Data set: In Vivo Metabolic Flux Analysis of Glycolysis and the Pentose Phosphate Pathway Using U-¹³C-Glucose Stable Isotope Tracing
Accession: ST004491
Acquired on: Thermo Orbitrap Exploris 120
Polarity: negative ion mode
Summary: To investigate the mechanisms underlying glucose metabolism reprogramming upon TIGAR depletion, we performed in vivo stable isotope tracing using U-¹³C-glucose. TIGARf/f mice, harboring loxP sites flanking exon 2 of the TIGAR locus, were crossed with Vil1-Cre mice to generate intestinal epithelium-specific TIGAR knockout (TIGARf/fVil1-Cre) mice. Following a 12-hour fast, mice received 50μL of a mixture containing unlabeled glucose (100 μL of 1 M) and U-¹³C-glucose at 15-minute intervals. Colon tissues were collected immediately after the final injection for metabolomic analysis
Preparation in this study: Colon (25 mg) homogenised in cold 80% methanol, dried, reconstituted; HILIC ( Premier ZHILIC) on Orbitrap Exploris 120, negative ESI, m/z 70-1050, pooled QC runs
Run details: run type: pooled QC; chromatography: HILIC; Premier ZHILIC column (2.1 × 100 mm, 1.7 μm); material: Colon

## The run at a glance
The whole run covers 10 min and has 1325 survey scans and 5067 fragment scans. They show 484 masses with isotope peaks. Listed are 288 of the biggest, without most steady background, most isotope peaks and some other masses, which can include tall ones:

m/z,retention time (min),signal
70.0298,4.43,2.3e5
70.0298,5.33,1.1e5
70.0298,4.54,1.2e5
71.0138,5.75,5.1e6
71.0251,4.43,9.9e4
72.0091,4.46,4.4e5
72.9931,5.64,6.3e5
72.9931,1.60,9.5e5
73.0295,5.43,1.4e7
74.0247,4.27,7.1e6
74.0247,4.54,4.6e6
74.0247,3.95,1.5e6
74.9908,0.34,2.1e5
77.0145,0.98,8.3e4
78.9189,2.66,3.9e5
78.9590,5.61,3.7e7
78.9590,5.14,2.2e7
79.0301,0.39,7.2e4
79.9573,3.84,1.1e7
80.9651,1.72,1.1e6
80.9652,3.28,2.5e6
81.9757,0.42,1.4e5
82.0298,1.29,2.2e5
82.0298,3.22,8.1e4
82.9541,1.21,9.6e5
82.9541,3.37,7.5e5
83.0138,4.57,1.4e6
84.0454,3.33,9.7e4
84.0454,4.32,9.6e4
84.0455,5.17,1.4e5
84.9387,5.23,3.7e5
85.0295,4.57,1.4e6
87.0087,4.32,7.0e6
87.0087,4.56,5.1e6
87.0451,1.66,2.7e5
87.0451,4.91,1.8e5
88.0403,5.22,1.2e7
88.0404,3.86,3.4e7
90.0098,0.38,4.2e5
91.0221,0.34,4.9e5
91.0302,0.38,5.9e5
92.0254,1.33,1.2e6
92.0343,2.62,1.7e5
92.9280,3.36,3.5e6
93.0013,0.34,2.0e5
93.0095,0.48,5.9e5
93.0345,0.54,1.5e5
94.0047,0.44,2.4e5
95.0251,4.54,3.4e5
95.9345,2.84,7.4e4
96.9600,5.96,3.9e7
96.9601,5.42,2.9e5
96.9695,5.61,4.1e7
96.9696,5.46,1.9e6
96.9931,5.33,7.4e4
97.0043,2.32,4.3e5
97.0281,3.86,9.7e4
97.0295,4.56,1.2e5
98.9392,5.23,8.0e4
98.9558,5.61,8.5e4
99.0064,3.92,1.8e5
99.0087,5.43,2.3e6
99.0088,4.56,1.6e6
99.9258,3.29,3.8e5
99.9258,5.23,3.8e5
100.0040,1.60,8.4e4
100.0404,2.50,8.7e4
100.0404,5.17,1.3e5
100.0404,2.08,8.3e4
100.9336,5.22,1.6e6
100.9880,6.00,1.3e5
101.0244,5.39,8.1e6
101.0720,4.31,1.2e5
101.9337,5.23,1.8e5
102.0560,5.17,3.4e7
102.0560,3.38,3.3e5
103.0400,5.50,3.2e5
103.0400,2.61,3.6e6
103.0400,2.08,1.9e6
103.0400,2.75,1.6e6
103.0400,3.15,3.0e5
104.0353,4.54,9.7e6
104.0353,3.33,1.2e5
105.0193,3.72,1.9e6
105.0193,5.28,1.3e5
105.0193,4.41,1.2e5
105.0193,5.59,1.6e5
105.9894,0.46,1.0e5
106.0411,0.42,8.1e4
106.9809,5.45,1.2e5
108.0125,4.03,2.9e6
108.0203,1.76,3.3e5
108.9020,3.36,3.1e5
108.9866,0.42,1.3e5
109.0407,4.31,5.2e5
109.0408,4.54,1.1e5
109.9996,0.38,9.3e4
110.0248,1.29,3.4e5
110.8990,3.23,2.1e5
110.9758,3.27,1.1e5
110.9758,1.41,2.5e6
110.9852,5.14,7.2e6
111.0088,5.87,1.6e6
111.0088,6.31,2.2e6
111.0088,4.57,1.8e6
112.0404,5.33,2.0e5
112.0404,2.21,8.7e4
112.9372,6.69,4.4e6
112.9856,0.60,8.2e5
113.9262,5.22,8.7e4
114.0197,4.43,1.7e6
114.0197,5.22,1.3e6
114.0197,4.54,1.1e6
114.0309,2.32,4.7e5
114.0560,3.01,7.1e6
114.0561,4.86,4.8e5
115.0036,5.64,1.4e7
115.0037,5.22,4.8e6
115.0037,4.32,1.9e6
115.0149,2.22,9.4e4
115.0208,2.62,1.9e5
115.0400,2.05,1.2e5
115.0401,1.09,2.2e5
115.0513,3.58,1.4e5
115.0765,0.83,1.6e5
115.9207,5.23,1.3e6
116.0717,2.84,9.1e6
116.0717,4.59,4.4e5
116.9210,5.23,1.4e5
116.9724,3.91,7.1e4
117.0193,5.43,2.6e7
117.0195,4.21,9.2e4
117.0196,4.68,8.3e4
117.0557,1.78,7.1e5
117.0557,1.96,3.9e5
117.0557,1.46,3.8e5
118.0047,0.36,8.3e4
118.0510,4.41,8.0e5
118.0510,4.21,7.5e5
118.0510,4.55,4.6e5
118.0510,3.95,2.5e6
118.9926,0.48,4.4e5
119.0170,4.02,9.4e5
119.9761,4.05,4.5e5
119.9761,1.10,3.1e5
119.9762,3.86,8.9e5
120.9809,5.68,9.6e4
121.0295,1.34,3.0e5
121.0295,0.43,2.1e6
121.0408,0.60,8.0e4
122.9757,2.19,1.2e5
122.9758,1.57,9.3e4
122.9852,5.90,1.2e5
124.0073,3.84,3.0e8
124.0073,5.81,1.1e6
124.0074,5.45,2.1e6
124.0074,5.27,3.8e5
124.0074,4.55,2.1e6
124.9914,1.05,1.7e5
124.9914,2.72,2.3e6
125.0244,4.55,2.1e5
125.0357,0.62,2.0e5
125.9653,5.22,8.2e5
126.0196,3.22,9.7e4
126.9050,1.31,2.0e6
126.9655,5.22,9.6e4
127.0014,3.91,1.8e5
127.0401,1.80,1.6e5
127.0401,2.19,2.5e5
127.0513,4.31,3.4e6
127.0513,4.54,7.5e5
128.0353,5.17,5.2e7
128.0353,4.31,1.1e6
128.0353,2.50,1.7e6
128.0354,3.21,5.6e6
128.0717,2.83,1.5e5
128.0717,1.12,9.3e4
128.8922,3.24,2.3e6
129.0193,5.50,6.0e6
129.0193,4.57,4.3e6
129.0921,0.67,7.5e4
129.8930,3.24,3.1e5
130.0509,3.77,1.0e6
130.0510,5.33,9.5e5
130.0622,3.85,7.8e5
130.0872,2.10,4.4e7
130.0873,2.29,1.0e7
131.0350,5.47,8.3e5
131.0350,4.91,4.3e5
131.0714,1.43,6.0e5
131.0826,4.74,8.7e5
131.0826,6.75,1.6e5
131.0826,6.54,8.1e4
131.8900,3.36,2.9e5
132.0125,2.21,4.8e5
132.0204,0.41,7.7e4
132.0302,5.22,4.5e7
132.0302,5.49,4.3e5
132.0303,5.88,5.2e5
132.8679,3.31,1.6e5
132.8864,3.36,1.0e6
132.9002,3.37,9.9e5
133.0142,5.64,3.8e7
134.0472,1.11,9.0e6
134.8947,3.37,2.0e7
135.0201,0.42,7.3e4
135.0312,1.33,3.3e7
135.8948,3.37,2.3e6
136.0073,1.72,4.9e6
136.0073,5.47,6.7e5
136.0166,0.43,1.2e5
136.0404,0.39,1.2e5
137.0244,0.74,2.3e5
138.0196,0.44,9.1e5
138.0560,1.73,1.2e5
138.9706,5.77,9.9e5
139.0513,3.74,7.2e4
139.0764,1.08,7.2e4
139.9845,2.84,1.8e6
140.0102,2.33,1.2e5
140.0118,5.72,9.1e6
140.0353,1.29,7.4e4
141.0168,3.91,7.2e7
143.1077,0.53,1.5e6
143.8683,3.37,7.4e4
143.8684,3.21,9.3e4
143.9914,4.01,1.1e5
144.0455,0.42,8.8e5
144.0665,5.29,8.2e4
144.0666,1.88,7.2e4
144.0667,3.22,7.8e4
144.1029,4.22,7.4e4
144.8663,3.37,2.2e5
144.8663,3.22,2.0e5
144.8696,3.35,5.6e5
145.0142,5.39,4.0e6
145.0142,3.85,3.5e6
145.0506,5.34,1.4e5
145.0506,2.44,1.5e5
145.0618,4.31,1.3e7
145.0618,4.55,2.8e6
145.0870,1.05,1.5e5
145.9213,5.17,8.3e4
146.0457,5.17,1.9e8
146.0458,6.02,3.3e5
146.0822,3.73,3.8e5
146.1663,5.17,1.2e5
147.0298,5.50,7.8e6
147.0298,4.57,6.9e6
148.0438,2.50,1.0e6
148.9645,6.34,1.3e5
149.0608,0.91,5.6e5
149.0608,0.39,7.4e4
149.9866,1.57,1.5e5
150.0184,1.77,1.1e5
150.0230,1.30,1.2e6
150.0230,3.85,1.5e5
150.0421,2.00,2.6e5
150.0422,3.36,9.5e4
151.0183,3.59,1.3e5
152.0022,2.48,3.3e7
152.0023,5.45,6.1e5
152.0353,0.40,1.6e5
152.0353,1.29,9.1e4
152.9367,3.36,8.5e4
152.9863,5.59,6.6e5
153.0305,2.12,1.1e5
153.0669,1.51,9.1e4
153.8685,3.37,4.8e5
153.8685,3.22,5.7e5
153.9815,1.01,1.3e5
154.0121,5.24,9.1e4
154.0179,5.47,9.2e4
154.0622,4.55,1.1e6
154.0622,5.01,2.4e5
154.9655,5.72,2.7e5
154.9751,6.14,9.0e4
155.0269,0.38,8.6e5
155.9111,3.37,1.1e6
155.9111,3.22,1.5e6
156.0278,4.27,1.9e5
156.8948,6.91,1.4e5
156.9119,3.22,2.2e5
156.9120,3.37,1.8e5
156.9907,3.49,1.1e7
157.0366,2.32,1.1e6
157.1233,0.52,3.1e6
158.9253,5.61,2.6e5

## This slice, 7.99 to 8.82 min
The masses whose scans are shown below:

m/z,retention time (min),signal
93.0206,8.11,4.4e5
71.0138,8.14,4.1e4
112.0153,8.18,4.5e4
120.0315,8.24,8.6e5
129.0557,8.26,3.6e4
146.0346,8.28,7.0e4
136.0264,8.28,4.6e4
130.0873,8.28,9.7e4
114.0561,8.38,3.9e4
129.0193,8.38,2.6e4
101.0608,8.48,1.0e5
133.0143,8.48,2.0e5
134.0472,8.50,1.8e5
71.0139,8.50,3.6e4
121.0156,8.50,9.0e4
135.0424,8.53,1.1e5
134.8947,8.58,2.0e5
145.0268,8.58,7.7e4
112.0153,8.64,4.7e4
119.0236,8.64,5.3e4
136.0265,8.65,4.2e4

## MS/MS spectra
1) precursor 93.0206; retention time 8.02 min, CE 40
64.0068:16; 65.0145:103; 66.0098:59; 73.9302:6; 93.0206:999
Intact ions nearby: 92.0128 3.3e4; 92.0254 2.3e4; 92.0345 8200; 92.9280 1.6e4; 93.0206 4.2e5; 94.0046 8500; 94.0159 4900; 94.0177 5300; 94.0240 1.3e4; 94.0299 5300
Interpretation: Likely formula C3H2N4 ([M-H]-, ion C3HN4-).

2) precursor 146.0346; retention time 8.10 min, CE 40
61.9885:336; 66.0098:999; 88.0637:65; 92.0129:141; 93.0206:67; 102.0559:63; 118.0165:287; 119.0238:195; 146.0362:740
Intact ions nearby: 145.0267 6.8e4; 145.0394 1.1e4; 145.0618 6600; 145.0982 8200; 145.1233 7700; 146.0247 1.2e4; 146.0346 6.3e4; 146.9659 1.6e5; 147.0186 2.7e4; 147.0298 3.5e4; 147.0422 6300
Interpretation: Ion formula probably C7H4N3O-. Estimated probability 0.68.

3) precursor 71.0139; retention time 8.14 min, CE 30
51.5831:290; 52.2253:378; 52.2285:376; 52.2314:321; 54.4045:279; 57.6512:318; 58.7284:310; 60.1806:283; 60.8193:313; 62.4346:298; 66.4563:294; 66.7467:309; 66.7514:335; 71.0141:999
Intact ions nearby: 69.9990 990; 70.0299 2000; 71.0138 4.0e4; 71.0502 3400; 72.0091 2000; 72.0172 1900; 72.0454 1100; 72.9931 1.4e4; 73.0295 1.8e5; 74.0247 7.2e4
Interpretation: Composition C3H3O2-; not identified further. A better scan would help confirm this. Much of the strong signal is not assigned to this ion.

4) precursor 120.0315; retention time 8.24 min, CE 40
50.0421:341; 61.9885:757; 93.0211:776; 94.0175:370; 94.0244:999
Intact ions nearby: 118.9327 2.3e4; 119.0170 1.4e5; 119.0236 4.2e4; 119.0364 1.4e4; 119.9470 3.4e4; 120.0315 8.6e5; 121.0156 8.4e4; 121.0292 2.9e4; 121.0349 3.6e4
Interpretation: Ion formula probably C4H2N5-. Much of the strong signal is not assigned to this ion.

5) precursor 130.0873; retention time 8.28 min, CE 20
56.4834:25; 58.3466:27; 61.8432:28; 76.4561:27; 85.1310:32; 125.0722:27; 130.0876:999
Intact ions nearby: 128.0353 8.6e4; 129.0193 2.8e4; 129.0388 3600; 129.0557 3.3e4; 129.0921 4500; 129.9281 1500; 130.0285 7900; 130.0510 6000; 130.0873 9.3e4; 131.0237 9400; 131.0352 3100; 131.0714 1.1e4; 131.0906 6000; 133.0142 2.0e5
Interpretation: Composition C6H12NO2-; not identified further. A better scan would help confirm this.

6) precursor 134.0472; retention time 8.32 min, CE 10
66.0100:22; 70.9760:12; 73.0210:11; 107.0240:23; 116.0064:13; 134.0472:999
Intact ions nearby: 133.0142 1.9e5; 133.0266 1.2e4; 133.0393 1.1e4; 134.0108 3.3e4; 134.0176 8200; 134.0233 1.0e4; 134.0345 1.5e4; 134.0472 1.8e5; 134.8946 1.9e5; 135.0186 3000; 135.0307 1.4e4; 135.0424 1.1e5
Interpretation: Composition C5H4N5-; not identified further. Estimated probability 0.99.

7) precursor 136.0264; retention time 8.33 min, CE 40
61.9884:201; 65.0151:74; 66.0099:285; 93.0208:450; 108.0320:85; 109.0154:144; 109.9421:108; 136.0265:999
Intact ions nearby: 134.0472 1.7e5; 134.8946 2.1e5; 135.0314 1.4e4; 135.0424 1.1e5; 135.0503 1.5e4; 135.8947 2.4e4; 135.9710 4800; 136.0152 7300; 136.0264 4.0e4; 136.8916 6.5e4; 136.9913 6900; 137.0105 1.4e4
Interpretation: Composition C4H2N5O-; not identified further. Estimated probability 1.00.
Annotated peaks: m/z 136.0265 C4H2N5O- precursor; m/z 65.0151 C3HN2- (loss of CHN3O)

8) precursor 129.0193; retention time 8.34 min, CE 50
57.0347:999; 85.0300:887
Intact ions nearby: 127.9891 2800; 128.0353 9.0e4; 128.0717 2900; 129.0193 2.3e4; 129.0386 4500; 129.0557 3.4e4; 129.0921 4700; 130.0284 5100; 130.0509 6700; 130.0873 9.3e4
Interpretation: Composition C5H5O4-; not identified further. A better scan would help confirm this. Estimated probability 0.98. The spectrum may be mixed.
Annotated peaks: m/z 85.0300 C4H5O2- (loss of CO2); m/z 57.0347 C3H5O- (loss of C2O3)

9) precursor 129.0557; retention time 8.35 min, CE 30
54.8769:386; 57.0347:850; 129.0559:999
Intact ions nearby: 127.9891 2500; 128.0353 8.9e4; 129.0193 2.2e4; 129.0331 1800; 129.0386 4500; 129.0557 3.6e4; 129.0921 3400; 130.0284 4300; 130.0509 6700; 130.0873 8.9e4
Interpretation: Likely formula C6H10O3 ([M-H]-, ion C6H9O3-). A better scan would help confirm this. Estimated probability 0.78.
Ranked candidates for C6H10O3 [M-H]-: 2-Oxohexanoic acid, CCCCC(=O)C(=O)O (0.31); 2-(1-hydroxyethyl)but-3-enoic acid, C=CC(C(=O)O)C(C)O (0.06); 6-methyl-3,6-dihydro-2H-pyran-2,3-diol, CC1C=CC(O)C(O)O1 (0.04); something else (0.59)
Annotated peaks: m/z 129.0559 C6H9O3- precursor; m/z 57.0347 C3H5O- (loss of C3H4O2)

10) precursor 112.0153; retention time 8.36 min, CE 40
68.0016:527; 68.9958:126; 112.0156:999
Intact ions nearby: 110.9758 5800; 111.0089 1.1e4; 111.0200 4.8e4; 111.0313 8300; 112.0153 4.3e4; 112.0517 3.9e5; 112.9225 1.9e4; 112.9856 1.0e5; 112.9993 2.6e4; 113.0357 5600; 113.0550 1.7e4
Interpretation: Likely formula C3H3N3O2 ([M-H]-, ion C3H2N3O2-). Estimated probability 0.83. The spectrum may be mixed.
Annotated peaks: m/z 112.0156 C3H2N3O2- precursor; m/z 68.0016 C2N2O-•

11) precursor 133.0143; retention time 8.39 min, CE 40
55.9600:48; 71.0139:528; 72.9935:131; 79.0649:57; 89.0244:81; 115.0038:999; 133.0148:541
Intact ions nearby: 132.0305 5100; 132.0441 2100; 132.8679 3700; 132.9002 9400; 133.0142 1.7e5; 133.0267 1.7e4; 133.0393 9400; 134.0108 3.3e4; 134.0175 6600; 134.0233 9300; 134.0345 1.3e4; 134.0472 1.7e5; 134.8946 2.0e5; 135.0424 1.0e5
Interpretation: Composition C4H5O5-; not identified further. Estimated probability 1.00. Likely class: Hydroxy acids and derivatives.
Annotated peaks: m/z 133.0148 C4H5O5- precursor; m/z 115.0038 C4H3O4- (loss of H2O); m/z 89.0244 C3H5O3- (loss of CO2); m/z 72.9935 C2HO3- (loss of C2H4O2); m/z 71.0139 C3H3O2- (loss of CH2O3)

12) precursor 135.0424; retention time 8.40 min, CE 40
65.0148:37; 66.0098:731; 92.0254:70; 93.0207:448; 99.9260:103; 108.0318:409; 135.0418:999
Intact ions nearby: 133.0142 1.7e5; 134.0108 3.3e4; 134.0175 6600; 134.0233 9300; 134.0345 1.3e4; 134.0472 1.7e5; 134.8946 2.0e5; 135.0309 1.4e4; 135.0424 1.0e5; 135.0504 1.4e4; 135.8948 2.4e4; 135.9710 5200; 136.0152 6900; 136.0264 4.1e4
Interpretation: Likely formula C4H4N6 ([M-H]-, ion C4H3N6-). Estimated probability 0.99.
Ranked candidates for C4H4N6 [M-H]-: [1,2,4]triazolo[1,5-a][1,3,5]triazin-7-amine, Nc1ncnc2ncnn12 (0.08); 4,6-diamino-1,3,5-triazine-2-carbonitrile, N#Cc1nc(N)nc(N)n1 (0.04); something else (0.88)

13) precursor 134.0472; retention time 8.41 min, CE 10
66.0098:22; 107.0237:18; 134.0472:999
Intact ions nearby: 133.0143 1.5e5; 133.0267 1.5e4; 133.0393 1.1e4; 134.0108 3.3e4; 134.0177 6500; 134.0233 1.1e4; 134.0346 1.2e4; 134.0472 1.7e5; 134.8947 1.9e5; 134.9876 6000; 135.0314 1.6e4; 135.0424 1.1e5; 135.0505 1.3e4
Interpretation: Composition C5H4N5-; not identified further. Estimated probability 1.00.

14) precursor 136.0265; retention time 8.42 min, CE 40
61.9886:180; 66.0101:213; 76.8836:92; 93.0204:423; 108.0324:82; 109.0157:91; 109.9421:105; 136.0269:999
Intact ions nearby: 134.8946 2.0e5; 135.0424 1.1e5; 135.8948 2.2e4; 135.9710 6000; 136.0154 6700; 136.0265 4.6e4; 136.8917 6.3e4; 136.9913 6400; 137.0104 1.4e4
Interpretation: Composition C4H2N5O-; not identified further. Estimated probability 1.00.

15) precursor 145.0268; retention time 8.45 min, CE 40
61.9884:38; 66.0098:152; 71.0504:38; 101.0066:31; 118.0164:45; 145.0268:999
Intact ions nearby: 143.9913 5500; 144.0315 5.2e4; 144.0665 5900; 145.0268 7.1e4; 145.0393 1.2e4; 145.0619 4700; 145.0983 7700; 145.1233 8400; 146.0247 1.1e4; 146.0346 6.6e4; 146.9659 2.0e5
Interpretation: Composition C5HN6-; not identified further.

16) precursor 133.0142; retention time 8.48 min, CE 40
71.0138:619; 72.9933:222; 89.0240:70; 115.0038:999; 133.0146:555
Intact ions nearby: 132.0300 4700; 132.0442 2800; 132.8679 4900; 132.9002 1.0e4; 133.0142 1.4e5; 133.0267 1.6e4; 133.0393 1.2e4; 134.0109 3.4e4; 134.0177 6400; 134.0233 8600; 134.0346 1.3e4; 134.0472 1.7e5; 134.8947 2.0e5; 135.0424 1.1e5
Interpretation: Composition C4H5O5-; not identified further. Estimated probability 1.00. Likely class: Hydroxy acids and derivatives.
Annotated peaks: m/z 133.0146 C4H5O5- precursor; m/z 115.0038 C4H3O4- (loss of H2O); m/z 89.0240 C3H5O3- (loss of CO2); m/z 72.9933 C2HO3- (loss of C2H4O2); m/z 71.0138 C3H3O2- (loss of CH2O3)

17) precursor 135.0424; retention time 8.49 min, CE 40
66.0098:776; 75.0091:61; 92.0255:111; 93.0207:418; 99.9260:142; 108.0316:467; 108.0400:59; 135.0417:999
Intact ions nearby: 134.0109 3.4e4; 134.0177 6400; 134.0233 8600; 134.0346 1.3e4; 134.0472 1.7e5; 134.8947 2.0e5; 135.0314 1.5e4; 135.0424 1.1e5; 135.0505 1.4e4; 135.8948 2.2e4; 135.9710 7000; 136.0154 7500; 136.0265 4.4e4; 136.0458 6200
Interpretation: Likely formula C4H4N6 ([M-H]-, ion C4H3N6-). Estimated probability 0.98.
Ranked candidates for C4H4N6 [M-H]-: [1,2,4]triazolo[1,5-a][1,3,5]triazin-7-amine, Nc1ncnc2ncnn12 (0.08); 4,6-diamino-1,3,5-triazine-2-carbonitrile, N#Cc1nc(N)nc(N)n1 (0.04); something else (0.88)

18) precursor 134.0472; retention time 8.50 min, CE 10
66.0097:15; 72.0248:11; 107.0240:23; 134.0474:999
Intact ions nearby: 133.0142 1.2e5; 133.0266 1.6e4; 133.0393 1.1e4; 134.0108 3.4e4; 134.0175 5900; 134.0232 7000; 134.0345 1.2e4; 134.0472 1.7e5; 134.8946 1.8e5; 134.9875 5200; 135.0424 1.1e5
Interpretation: Composition C5H4N5-; not identified further. Estimated probability 0.99.

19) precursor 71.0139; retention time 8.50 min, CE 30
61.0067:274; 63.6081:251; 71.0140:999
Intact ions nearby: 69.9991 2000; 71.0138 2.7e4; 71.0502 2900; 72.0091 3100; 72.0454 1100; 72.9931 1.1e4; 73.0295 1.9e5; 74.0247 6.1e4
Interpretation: Composition C3H3O2-; not identified further. Possibly formed in the source.

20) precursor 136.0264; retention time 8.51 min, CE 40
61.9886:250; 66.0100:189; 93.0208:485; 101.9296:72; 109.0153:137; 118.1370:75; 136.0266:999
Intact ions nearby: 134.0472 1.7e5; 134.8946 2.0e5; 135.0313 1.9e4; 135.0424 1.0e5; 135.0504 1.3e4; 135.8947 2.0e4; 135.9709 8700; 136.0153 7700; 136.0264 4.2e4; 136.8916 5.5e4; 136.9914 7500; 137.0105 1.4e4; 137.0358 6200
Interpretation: Composition C4H2N5O-; not identified further. Estimated probability 1.00.

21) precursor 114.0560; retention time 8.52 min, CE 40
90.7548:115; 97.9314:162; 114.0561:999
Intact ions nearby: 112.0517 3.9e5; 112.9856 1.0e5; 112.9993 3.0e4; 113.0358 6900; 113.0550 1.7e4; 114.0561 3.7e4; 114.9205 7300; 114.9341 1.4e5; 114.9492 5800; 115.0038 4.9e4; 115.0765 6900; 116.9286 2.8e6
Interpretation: Ion formula probably C5H8NO2-. A better scan would help confirm this.

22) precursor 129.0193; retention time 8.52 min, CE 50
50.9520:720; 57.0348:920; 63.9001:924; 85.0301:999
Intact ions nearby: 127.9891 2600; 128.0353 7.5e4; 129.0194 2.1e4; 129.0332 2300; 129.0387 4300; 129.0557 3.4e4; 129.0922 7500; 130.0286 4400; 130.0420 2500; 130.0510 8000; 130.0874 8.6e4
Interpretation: Composition C5H5O4-; not identified further. Estimated probability 1.00.
Annotated peaks: m/z 85.0301 C4H5O2- (loss of CO2); m/z 57.0348 C3H5O- (loss of C2O3)

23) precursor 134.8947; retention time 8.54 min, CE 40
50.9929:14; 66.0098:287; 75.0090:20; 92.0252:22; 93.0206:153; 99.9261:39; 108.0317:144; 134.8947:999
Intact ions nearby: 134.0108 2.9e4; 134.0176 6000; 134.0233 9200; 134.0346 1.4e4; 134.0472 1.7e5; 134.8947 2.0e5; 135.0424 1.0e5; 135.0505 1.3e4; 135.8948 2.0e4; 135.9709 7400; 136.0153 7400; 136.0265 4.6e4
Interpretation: Unassigned.

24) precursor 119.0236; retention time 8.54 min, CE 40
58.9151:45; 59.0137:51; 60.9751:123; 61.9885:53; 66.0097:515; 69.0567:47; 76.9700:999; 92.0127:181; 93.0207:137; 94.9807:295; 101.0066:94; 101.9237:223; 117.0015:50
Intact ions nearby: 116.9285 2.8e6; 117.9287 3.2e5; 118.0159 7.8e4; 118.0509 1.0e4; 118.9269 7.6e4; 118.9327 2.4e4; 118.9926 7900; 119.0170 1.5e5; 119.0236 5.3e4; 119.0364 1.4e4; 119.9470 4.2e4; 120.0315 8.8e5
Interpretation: Low-mass fragments fit 59.0137 C2H3O2-. The spectrum may be mixed.

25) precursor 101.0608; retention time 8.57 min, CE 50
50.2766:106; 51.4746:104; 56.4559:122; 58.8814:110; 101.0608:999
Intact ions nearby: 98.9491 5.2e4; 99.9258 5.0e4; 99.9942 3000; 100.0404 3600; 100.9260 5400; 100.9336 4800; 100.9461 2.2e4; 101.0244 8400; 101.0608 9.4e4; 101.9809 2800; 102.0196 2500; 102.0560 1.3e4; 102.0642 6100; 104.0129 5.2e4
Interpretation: Ion formula probably C5H9O2-. A better scan would help confirm this.

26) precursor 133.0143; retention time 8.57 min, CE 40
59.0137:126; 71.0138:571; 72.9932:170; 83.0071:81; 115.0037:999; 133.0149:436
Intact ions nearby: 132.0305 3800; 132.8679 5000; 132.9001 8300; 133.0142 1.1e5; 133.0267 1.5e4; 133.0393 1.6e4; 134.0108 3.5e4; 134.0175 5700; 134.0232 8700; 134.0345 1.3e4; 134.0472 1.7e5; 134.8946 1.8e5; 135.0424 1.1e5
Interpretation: Composition C4H5O5-; not identified further. Estimated probability 1.00.
Annotated peaks: m/z 133.0149 C4H5O5- precursor; m/z 115.0037 C4H3O4- (loss of H2O); m/z 72.9932 C2HO3- (loss of C2H4O2); m/z 71.0138 C3H3O2- (loss of CH2O3); m/z 59.0137 C2H3O2- (loss of C2H2O3)

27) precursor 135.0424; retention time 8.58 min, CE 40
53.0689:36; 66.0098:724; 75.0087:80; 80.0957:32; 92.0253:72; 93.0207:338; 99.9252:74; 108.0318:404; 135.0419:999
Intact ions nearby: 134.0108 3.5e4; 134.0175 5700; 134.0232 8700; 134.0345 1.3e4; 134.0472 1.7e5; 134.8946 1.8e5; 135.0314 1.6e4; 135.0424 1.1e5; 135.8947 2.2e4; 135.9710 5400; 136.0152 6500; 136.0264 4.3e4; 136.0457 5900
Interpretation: Likely formula C4H4N6 ([M-H]-, ion C4H3N6-). Estimated probability 0.98.
Ranked candidates for C4H4N6 [M-H]-: [1,2,4]triazolo[1,5-a][1,3,5]triazin-7-amine, Nc1ncnc2ncnn12 (0.08); 4,6-diamino-1,3,5-triazine-2-carbonitrile, N#Cc1nc(N)nc(N)n1 (0.04); something else (0.88)

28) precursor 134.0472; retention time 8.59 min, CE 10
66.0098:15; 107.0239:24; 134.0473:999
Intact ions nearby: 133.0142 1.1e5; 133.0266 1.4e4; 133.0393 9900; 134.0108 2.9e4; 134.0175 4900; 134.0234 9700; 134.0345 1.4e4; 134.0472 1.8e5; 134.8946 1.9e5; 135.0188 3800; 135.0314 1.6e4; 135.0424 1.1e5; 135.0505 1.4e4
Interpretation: Composition C5H4N5-; not identified further. Estimated probability 1.00.

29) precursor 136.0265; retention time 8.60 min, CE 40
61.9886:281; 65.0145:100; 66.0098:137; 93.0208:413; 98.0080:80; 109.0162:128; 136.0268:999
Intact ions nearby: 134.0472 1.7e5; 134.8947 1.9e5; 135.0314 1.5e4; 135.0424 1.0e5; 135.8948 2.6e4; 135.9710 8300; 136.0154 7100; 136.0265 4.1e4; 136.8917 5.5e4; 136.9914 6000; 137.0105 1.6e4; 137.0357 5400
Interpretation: Composition C4H2N5O-; not identified further. Estimated probability 1.00.
Annotated peaks: m/z 136.0268 C4H2N5O- precursor; m/z 65.0145 C3HN2- (loss of CHN3O)

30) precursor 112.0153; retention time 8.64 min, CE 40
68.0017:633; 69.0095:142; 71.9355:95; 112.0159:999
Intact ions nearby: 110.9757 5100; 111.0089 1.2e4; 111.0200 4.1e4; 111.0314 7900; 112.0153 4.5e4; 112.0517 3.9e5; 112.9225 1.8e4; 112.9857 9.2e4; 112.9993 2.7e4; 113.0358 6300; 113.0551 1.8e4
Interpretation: Likely formula C3H3N3O2 ([M-H]-, ion C3H2N3O2-). Estimated probability 0.92.
Ranked candidates for C3H3N3O2 [M-H]-: Nitroimidazole, O=[N+]([O-])c1ncc[nH]1 (0.29); 3-imino-2-nitrosoprop-2-enamide, N=C=C(N=O)C(N)=O (0.03); something else (0.68)
Annotated peaks: m/z 112.0159 C3H2N3O2- precursor; m/z 69.0095 C2HN2O- (loss of HNCO); m/z 68.0017 C2N2O-•

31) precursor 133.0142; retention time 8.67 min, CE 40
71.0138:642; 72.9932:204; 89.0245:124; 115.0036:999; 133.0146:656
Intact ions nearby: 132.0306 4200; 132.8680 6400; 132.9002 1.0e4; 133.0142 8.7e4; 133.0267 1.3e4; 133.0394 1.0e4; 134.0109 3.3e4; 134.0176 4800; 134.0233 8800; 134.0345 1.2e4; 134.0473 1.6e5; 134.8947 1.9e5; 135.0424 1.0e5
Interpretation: Composition C4H5O5-; not identified further. Estimated probability 1.00. Likely class: Hydroxy acids and derivatives.
Annotated peaks: m/z 133.0146 C4H5O5- precursor; m/z 115.0036 C4H3O4- (loss of H2O); m/z 89.0245 C3H5O3- (loss of CO2); m/z 72.9932 C2HO3- (loss of C2H4O2); m/z 71.0138 C3H3O2- (loss of CH2O3)

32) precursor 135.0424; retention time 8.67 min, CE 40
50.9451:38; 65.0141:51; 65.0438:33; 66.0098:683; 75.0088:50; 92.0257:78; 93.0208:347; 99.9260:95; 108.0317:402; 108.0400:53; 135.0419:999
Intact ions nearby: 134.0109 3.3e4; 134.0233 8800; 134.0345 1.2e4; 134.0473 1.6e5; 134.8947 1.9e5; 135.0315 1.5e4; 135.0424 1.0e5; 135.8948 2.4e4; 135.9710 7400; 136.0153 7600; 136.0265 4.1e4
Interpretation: Likely formula C4H4N6 ([M-H]-, ion C4H3N6-). Estimated probability 0.98.

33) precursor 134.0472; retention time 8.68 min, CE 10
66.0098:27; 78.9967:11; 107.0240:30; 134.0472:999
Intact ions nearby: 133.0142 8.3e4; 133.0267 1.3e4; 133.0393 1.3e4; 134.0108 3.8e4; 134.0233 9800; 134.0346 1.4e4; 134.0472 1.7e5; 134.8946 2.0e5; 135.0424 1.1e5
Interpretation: Composition C5H4N5-; not identified further. Estimated probability 0.99.

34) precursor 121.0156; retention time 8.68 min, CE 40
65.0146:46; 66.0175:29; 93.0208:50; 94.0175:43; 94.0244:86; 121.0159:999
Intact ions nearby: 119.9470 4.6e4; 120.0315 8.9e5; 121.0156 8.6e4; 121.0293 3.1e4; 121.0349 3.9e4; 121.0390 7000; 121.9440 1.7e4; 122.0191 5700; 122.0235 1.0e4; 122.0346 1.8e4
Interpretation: Ion formula probably C4HN4O-.

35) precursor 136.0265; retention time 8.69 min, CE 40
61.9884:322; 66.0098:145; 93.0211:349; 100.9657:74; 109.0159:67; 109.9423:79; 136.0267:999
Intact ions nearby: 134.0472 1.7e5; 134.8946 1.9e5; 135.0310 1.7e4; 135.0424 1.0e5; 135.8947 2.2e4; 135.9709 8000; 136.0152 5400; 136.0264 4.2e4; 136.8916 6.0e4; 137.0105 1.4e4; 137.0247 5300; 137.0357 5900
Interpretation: Composition C4H2N5O-; not identified further. Estimated probability 1.00.

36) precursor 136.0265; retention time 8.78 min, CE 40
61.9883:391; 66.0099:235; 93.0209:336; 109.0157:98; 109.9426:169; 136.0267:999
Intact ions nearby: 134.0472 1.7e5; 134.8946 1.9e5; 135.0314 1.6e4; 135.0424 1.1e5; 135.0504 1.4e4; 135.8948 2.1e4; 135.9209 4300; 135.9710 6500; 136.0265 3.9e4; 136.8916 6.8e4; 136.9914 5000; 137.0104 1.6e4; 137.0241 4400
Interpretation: Composition C4H2N5O-; not identified further. Estimated probability 1.00. The spectrum may be mixed.

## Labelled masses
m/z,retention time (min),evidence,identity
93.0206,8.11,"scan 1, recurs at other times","probably C3H2N4 [M-H]- (perhaps background, or a peak's tail)"
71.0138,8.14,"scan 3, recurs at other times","probably C3H3O2- (the spectrum may be mixed) (perhaps background, or a peak's tail)"
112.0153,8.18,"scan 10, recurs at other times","probably C3H3N3O2 [M-H]- (the spectrum may be mixed) (perhaps background, or a peak's tail)"
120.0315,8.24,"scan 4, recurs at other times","tentatively C4H2N5- (the spectrum may be mixed) (perhaps background, or a peak's tail)"
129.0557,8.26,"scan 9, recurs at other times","probably C6H10O3 [M-H]- (perhaps background, or a peak's tail)"
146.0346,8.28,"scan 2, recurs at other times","tentatively C7H4N3O- (perhaps background, or a peak's tail)"
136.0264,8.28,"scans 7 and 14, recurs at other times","C4H2N5O- (perhaps background, or a peak's tail)"
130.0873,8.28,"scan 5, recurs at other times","probably C6H12NO2- (perhaps background, or a peak's tail)"
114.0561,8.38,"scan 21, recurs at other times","tentatively C5H8NO2- (perhaps background, or a peak's tail)"
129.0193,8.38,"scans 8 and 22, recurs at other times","probably C5H5O4- (the spectrum may be mixed) (perhaps background, or a peak's tail)"
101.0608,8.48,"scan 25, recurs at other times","tentatively C5H9O2- (perhaps background, or a peak's tail)"
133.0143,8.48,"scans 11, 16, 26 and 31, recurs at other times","C4H5O5- (perhaps background, or a peak's tail)"
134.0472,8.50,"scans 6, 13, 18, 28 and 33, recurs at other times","C5H4N5- (perhaps background, or a peak's tail)"
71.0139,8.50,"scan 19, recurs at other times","probably C3H3O2- (perhaps background, or a peak's tail)"
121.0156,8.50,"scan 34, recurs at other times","tentatively C4HN4O- (perhaps background, or a peak's tail)"
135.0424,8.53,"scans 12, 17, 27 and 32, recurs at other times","probably C4H4N6 [M-H]- (perhaps background, or a peak's tail)"
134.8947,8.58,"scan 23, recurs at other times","unassigned (perhaps background, or a peak's tail)"
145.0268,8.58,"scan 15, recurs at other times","probably C5HN6- (perhaps background, or a peak's tail)"
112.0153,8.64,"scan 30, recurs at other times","probably C3H3N3O2 [M-H]- (perhaps background, or a peak's tail)"
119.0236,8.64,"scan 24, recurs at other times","unassigned (perhaps background, or a peak's tail)"
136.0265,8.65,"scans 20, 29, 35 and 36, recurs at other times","C4H2N5O- (perhaps background, or a peak's tail)"